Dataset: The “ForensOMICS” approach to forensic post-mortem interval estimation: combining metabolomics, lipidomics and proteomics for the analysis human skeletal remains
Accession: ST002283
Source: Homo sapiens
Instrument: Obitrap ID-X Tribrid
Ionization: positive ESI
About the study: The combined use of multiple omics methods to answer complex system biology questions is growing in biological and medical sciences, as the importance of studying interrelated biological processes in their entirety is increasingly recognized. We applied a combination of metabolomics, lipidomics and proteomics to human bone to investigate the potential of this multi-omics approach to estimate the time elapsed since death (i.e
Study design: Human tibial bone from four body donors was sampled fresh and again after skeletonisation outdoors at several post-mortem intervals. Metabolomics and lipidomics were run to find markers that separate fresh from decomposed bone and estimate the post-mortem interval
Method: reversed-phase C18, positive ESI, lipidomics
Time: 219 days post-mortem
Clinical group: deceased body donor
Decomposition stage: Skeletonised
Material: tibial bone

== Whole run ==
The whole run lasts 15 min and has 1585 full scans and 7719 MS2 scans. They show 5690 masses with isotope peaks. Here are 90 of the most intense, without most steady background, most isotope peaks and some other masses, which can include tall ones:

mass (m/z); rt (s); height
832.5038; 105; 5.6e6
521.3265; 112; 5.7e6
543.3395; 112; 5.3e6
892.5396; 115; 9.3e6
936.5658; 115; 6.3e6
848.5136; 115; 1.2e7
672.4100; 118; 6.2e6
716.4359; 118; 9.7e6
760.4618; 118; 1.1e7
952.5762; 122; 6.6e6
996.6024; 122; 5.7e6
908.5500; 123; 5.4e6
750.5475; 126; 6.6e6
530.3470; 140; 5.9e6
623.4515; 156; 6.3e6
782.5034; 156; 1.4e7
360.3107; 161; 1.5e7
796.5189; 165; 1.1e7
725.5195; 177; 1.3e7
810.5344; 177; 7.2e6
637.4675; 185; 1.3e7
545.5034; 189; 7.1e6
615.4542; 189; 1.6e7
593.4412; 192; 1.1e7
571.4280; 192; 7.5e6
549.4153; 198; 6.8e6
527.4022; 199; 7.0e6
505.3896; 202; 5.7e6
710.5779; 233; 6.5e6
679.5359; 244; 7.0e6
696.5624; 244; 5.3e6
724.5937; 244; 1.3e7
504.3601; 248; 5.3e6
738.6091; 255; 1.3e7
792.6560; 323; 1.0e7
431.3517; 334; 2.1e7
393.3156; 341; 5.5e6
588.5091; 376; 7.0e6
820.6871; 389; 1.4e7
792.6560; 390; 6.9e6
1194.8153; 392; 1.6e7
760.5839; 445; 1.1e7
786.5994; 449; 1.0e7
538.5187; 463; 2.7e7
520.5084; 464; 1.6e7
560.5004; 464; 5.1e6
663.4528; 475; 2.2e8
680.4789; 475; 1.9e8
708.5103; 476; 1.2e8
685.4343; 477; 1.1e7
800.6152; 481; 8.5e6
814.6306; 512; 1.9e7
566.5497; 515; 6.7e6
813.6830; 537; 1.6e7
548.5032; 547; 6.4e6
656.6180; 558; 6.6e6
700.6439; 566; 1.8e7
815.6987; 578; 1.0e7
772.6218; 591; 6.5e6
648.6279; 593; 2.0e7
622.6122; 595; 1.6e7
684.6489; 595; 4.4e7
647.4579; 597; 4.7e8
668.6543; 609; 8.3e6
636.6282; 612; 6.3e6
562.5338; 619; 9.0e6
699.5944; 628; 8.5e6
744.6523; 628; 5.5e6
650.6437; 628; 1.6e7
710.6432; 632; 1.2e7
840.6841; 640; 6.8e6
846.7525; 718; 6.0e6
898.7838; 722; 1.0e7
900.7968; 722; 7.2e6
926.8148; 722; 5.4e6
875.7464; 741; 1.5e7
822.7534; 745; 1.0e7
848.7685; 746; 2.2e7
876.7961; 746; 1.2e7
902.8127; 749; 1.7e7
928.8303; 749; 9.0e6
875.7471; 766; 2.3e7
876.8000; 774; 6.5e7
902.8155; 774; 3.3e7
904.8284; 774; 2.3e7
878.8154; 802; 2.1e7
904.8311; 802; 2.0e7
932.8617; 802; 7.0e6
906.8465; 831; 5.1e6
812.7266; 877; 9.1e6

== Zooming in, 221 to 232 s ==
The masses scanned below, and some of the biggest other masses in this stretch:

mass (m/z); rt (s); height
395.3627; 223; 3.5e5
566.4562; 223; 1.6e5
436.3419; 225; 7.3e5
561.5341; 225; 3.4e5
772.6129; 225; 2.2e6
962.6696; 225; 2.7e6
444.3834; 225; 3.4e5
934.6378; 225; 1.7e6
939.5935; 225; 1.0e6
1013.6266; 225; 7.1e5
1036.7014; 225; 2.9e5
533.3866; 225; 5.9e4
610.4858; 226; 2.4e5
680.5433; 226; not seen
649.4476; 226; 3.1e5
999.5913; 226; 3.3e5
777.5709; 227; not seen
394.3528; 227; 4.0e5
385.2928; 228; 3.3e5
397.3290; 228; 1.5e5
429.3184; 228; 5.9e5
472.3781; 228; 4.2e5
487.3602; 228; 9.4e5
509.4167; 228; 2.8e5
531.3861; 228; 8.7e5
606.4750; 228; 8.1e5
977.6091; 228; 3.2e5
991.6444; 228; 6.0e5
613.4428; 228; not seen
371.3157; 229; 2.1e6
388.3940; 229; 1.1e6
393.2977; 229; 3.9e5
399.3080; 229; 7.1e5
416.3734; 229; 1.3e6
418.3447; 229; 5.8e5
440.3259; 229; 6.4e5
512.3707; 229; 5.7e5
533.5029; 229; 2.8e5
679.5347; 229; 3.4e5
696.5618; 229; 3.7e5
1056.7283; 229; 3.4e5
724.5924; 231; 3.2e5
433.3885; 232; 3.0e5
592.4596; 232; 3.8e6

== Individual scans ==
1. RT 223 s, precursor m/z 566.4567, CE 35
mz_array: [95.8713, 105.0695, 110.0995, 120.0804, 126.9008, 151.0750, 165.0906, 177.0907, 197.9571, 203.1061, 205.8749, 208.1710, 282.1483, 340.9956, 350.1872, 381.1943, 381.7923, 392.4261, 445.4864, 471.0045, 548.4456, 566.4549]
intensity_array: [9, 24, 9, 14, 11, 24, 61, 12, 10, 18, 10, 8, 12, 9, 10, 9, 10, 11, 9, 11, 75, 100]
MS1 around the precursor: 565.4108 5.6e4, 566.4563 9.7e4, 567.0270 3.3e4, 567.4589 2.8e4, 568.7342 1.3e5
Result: Ion formula probably C37H60NO3+.

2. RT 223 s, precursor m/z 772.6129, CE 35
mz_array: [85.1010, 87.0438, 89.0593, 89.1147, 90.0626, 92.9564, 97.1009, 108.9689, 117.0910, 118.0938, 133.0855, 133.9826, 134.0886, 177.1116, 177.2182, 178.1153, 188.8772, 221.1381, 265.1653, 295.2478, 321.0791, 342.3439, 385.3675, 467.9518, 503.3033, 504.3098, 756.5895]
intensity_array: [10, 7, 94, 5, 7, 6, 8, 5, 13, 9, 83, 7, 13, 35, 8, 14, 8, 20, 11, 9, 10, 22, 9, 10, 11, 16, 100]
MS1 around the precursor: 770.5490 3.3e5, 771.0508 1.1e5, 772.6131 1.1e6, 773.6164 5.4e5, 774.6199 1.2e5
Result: Fragments: 221.1381 C10H21O5+, 177.1116 C8H17O4+, 89.0593 C4H9O2+. Ion C40H86NO12+, likely [M+NH4]+ of C40H82O12; structure open. Class: Organooxygen compounds.
Candidates for C40H82O12 [M+NH4]+, with the chance of each: CCCCCCCCCCCCCCCCCCOCCOCCOCCOCCOCCOCCOCCOCCOCCOCCOCCO 0.49; none of these 0.51

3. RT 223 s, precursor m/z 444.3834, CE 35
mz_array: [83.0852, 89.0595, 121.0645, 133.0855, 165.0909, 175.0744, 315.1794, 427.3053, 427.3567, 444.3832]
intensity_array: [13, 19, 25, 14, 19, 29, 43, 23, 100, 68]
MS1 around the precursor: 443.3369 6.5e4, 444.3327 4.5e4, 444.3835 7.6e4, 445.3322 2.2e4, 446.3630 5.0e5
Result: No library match. No formula scored well. Precursor loses NH3 to 427.3567. Small ions: 165.0909 C10H13O2+, 121.0645 C8H9O+, 89.0595 C4H9O2+, 83.0852 C6H11+. Often a marker: 89.0595 (polyethylene glycol unit); isomers are possible.

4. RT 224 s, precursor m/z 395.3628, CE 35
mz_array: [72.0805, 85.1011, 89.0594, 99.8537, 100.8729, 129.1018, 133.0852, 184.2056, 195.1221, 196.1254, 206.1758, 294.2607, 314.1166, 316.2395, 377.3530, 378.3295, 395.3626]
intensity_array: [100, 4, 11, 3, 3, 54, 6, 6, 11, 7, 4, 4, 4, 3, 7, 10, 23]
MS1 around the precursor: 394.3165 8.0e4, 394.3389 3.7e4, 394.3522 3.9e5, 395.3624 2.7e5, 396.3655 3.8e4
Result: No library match. Formula candidates: C24H47N2O2+ 0.92. Assuming C24H47N2O2+: peaks explained: 184.2056 C12H26N+, 129.1018 C6H13N2O+, 72.0805 C4H10N+.

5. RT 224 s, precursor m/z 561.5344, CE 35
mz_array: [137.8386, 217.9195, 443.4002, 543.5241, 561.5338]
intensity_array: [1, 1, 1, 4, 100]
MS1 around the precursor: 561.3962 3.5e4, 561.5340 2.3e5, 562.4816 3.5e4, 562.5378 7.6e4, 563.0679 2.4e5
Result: Likely inorganic or metal-containing ion.

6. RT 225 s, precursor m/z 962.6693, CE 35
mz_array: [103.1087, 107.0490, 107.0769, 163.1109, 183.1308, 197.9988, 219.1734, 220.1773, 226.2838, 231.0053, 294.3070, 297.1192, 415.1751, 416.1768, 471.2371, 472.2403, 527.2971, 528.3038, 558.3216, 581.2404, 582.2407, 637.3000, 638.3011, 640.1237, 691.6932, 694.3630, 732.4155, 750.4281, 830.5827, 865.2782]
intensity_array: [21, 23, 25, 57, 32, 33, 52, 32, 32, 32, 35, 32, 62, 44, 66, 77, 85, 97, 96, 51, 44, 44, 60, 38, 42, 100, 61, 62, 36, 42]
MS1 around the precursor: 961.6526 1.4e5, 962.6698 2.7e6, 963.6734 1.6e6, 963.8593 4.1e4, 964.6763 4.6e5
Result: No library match. No formula scored well. Small ions: 163.1109 C11H15O+, 107.0490 C7H7O+.

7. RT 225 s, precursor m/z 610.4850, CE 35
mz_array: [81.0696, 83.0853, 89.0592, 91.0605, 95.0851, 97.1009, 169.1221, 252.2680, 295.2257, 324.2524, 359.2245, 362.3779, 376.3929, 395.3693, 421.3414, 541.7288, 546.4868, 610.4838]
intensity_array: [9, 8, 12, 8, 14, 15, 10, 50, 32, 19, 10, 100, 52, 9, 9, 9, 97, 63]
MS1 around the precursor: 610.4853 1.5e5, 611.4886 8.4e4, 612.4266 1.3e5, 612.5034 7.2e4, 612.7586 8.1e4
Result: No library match. Formula candidates: C36H68NO4S+ 0.13. Small ions: 169.1221 C10H17O2+, 97.1009 C7H13+, 95.0851 C7H11+, 89.0592 C4H9O2+, 81.0696 C6H9+.

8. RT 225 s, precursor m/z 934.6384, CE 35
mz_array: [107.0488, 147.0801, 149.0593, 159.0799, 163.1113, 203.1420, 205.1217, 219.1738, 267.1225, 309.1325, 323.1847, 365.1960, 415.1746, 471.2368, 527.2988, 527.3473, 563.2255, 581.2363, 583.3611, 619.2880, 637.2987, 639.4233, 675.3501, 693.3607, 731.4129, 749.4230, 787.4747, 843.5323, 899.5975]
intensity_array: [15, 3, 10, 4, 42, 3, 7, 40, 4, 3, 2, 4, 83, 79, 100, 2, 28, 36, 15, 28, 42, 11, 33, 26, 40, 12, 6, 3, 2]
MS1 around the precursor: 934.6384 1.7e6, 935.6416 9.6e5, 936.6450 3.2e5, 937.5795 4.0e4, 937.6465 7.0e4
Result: [M+NH4]+ of C56H84O10; best candidate, uncertain: CC(C)(C)c1cc(CCC(=O)OCC(CO)(COC(=O)CCc2cc(C(C)(C)C)c(O)c(C(C)(C)C)c2)COC(=O)CCc2cc(C(C)(C)C)c(O)c(C(C)(C)C)c2)cc(C(C)(C)C)c1O.
Candidates for C56H84O10 [M+NH4]+, with the chance of each: CC(C)(C)c1cc(CCC(=O)OCC(CO)(COC(=O)CCc2cc(C(C)(C)C)c(O)c(C(C)(C)C)c2)COC(=O)CCc2cc(C(C)(C)C)c(O)c(C(C)(C)C)c2)cc(C(C)(C)C)c1O 0.53; none of these 0.47

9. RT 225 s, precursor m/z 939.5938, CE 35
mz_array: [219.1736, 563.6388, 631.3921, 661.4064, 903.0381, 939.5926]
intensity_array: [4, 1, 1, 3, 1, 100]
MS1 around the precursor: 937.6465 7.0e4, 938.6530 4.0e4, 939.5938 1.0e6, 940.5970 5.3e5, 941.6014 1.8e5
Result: Comes out with scan 8, and together they fit one molecule, C56H84O10, as [M+NH4]+ there and [M+Na]+ here. That would make the ion C56H84NaO10+.
Candidates for C56H84O10 [M+Na]+, with the chance of each: CC(C)(C)c1cc(CCC(=O)OCC(CO)(COC(=O)CCc2cc(C(C)(C)C)c(O)c(C(C)(C)C)c2)COC(=O)CCc2cc(C(C)(C)C)c(O)c(C(C)(C)C)c2)cc(C(C)(C)C)c1O 0.39; none of these 0.61

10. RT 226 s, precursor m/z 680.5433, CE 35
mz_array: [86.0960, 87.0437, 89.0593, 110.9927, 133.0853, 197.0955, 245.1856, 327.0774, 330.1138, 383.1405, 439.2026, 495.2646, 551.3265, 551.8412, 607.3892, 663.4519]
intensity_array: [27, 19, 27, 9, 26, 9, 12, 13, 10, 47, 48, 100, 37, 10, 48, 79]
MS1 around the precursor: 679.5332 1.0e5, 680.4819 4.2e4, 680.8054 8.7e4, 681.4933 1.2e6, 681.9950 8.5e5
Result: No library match. No formula scored well. Small ions: 89.0593 C4H9O2+, 87.0437 C4H7O2+, 86.0960 C5H12N+. Often a marker: 89.0593 (polyethylene glycol unit), 86.0960 (leucine or isoleucine immonium); isomers are possible.

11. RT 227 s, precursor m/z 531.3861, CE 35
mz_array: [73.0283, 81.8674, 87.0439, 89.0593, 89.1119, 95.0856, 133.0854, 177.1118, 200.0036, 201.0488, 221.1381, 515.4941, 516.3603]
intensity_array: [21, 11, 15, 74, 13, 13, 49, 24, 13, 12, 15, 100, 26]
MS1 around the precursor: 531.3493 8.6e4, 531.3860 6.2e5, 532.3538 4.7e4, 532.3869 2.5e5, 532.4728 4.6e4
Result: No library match. No formula scored well. Small ions: 95.0856 C7H11+, 89.0593 C4H9O2+, 87.0439 C4H7O2+, 73.0283 C3H5O2+. Often a marker: 89.0593 (polyethylene glycol unit); isomers are possible.

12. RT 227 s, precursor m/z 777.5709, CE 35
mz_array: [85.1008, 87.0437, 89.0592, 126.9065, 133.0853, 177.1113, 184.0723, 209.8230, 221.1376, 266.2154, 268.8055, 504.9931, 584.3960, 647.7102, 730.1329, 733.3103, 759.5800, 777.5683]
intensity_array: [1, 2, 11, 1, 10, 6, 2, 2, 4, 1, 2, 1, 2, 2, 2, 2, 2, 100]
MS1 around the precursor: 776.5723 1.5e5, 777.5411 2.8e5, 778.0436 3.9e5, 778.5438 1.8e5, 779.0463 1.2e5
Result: Ion formula probably C40H82NaO12+. This ion alone may not settle the call.

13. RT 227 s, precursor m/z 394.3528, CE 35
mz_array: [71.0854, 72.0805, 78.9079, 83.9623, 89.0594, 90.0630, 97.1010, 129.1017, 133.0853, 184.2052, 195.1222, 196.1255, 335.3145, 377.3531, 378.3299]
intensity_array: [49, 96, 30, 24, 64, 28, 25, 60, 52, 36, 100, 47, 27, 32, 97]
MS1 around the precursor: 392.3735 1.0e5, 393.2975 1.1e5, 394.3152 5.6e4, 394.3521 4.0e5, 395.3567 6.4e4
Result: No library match. No formula scored well. Small ions: 129.1017 C6H13N2O+, 97.1010 C7H13+, 89.0594 C4H9O2+, 72.0805 C4H10N+, 71.0854 C5H11+. Often a marker: 89.0594 (polyethylene glycol unit); isomers are possible.

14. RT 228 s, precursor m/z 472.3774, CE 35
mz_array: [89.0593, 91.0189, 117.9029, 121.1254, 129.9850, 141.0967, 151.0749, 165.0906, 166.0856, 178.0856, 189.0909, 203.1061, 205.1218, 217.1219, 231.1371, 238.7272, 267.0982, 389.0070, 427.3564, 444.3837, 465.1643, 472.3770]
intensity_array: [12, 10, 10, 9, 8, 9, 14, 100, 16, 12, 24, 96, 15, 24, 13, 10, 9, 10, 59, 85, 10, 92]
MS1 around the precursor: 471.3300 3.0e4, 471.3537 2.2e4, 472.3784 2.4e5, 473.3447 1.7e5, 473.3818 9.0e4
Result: Ion formula probably C30H50NO3+.

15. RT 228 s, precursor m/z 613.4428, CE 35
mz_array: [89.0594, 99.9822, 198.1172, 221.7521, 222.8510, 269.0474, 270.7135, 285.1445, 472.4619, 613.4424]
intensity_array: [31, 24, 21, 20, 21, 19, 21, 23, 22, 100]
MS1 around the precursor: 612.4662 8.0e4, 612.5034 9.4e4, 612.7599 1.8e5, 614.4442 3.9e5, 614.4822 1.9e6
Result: Ion formula probably C36H62NaO6+. This scan alone may not settle the call.

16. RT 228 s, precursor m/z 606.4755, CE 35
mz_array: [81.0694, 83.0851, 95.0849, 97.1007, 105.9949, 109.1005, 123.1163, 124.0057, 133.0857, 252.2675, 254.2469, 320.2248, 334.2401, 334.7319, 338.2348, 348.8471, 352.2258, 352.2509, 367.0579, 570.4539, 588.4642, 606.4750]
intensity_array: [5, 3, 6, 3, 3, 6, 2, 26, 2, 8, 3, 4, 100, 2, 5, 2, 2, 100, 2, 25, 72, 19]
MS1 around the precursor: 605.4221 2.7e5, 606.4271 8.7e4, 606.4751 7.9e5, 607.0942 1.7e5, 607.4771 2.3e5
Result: Ion C33H68NO6S+, likely [M+H]+ of C33H67NO6S; structure open. Class: Fatty Acyls.
Candidates for C33H67NO6S [M+H]+, with the chance of each: CC(C)CCCCCCCCCCCC(O)C(=O)NC(CS(=O)(=O)O)C(O)CCCCCCCCCCCC(C)C (in silico) 0.07; CCCCCCCCCCCCCCC(O)C(=O)NC(CS(=O)(=O)O)C(O)CCCCCCCCCCCCCC 0.04; none of these 0.89

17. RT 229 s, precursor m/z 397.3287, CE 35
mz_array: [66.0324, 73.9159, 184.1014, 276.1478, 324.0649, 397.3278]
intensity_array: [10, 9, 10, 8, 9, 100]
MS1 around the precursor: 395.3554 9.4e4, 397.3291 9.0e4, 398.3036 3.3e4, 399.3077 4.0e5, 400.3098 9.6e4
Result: Ion formula probably C22H46NaO4+. This ion alone may not settle the call.

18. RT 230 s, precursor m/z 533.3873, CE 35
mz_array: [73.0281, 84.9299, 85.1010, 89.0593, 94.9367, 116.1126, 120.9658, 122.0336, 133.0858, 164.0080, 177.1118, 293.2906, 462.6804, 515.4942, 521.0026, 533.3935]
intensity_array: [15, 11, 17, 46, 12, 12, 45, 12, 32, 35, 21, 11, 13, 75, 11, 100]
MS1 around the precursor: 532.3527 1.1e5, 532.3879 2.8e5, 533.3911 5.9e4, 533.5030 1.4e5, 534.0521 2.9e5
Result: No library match. No formula scored well. Small ions: 89.0593 C4H9O2+, 85.1010 C6H13+, 73.0281 C3H5O2+. Often a marker: 89.0593 (polyethylene glycol unit); isomers are possible. The spectrum may be mixed.

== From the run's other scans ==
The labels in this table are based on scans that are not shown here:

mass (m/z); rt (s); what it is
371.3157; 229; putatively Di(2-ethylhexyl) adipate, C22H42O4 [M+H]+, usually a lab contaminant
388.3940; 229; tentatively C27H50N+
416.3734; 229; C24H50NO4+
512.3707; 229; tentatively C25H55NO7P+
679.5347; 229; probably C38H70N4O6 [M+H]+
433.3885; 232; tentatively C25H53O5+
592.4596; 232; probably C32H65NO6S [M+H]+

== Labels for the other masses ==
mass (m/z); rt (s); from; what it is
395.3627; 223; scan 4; unknown
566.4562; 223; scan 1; tentatively C37H60NO3+
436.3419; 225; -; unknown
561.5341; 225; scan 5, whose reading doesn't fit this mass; unknown
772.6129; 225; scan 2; probably C40H82O12 [M+NH4]+
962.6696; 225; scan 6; unknown
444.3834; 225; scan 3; unknown
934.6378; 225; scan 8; tentatively CC(C)(C)c1cc(CCC(=O)OCC(CO)(COC(=O)CCc2cc(C(C)(C)C)c(O)c(C(C)(C)C)c2)COC(=O)CCc2cc(C(C)(C)C)c(O)c(C(C)(C)C)c2)cc(C(C)(C)C)c1O, C56H84O10 [M+NH4]+, usually a lab contaminant
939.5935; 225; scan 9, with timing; probably [M+Na]+ of the molecule that gives 934.6378 (C56H84O10), usually a lab contaminant
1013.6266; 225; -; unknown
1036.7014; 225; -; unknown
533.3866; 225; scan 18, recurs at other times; unknown (perhaps background, or a peak's tail)
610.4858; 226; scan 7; unknown
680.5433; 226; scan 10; unknown
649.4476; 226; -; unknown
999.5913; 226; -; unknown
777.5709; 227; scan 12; tentatively C40H82NaO12+ (not in the survey scan, so doubtful)
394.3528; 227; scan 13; unknown
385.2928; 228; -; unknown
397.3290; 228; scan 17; tentatively C22H46NaO4+
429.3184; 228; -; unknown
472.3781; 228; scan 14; tentatively C30H50NO3+
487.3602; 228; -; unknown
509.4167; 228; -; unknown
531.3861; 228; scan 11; unknown
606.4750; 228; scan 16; probably C33H67NO6S [M+H]+
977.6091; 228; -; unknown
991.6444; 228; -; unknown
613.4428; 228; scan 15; tentatively C36H62NaO6+ (not in the survey scan, so doubtful)
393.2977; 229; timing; probably [M+Na]+ of the molecule that gives 371.3157 (putatively Di(2-ethylhexyl) adipate), usually a lab contaminant
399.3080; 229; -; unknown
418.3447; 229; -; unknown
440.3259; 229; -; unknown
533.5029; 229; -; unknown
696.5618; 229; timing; probably [M+NH4]+ of the molecule that gives 679.5347 (C38H70N4O6)
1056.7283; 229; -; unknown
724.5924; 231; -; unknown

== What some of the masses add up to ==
- At 225 s, 2 masses probably come from one molecule, tentatively CC(C)(C)c1cc(CCC(=O)OCC(CO)(COC(=O)CCc2cc(C(C)(C)C)c(O)c(C(C)(C)C)c2)COC(=O)CCc2cc(C(C)(C)C)c(O)c(C(C)(C)C)c2)cc(C(C)(C)C)c1O (C56H84O10), usually a lab contaminant: 934.6378 [M+NH4]+ and 939.5935 [M+Na]+.
- At 229 s, 2 masses probably come from one molecule, putatively Di(2-ethylhexyl) adipate (C22H42O4), usually a lab contaminant: 371.3157 [M+H]+ and 393.2977 [M+Na]+.
- At 229 s, 2 masses probably come from one molecule, C38H70N4O6: 679.5347 [M+H]+ and 696.5618 [M+NH4]+.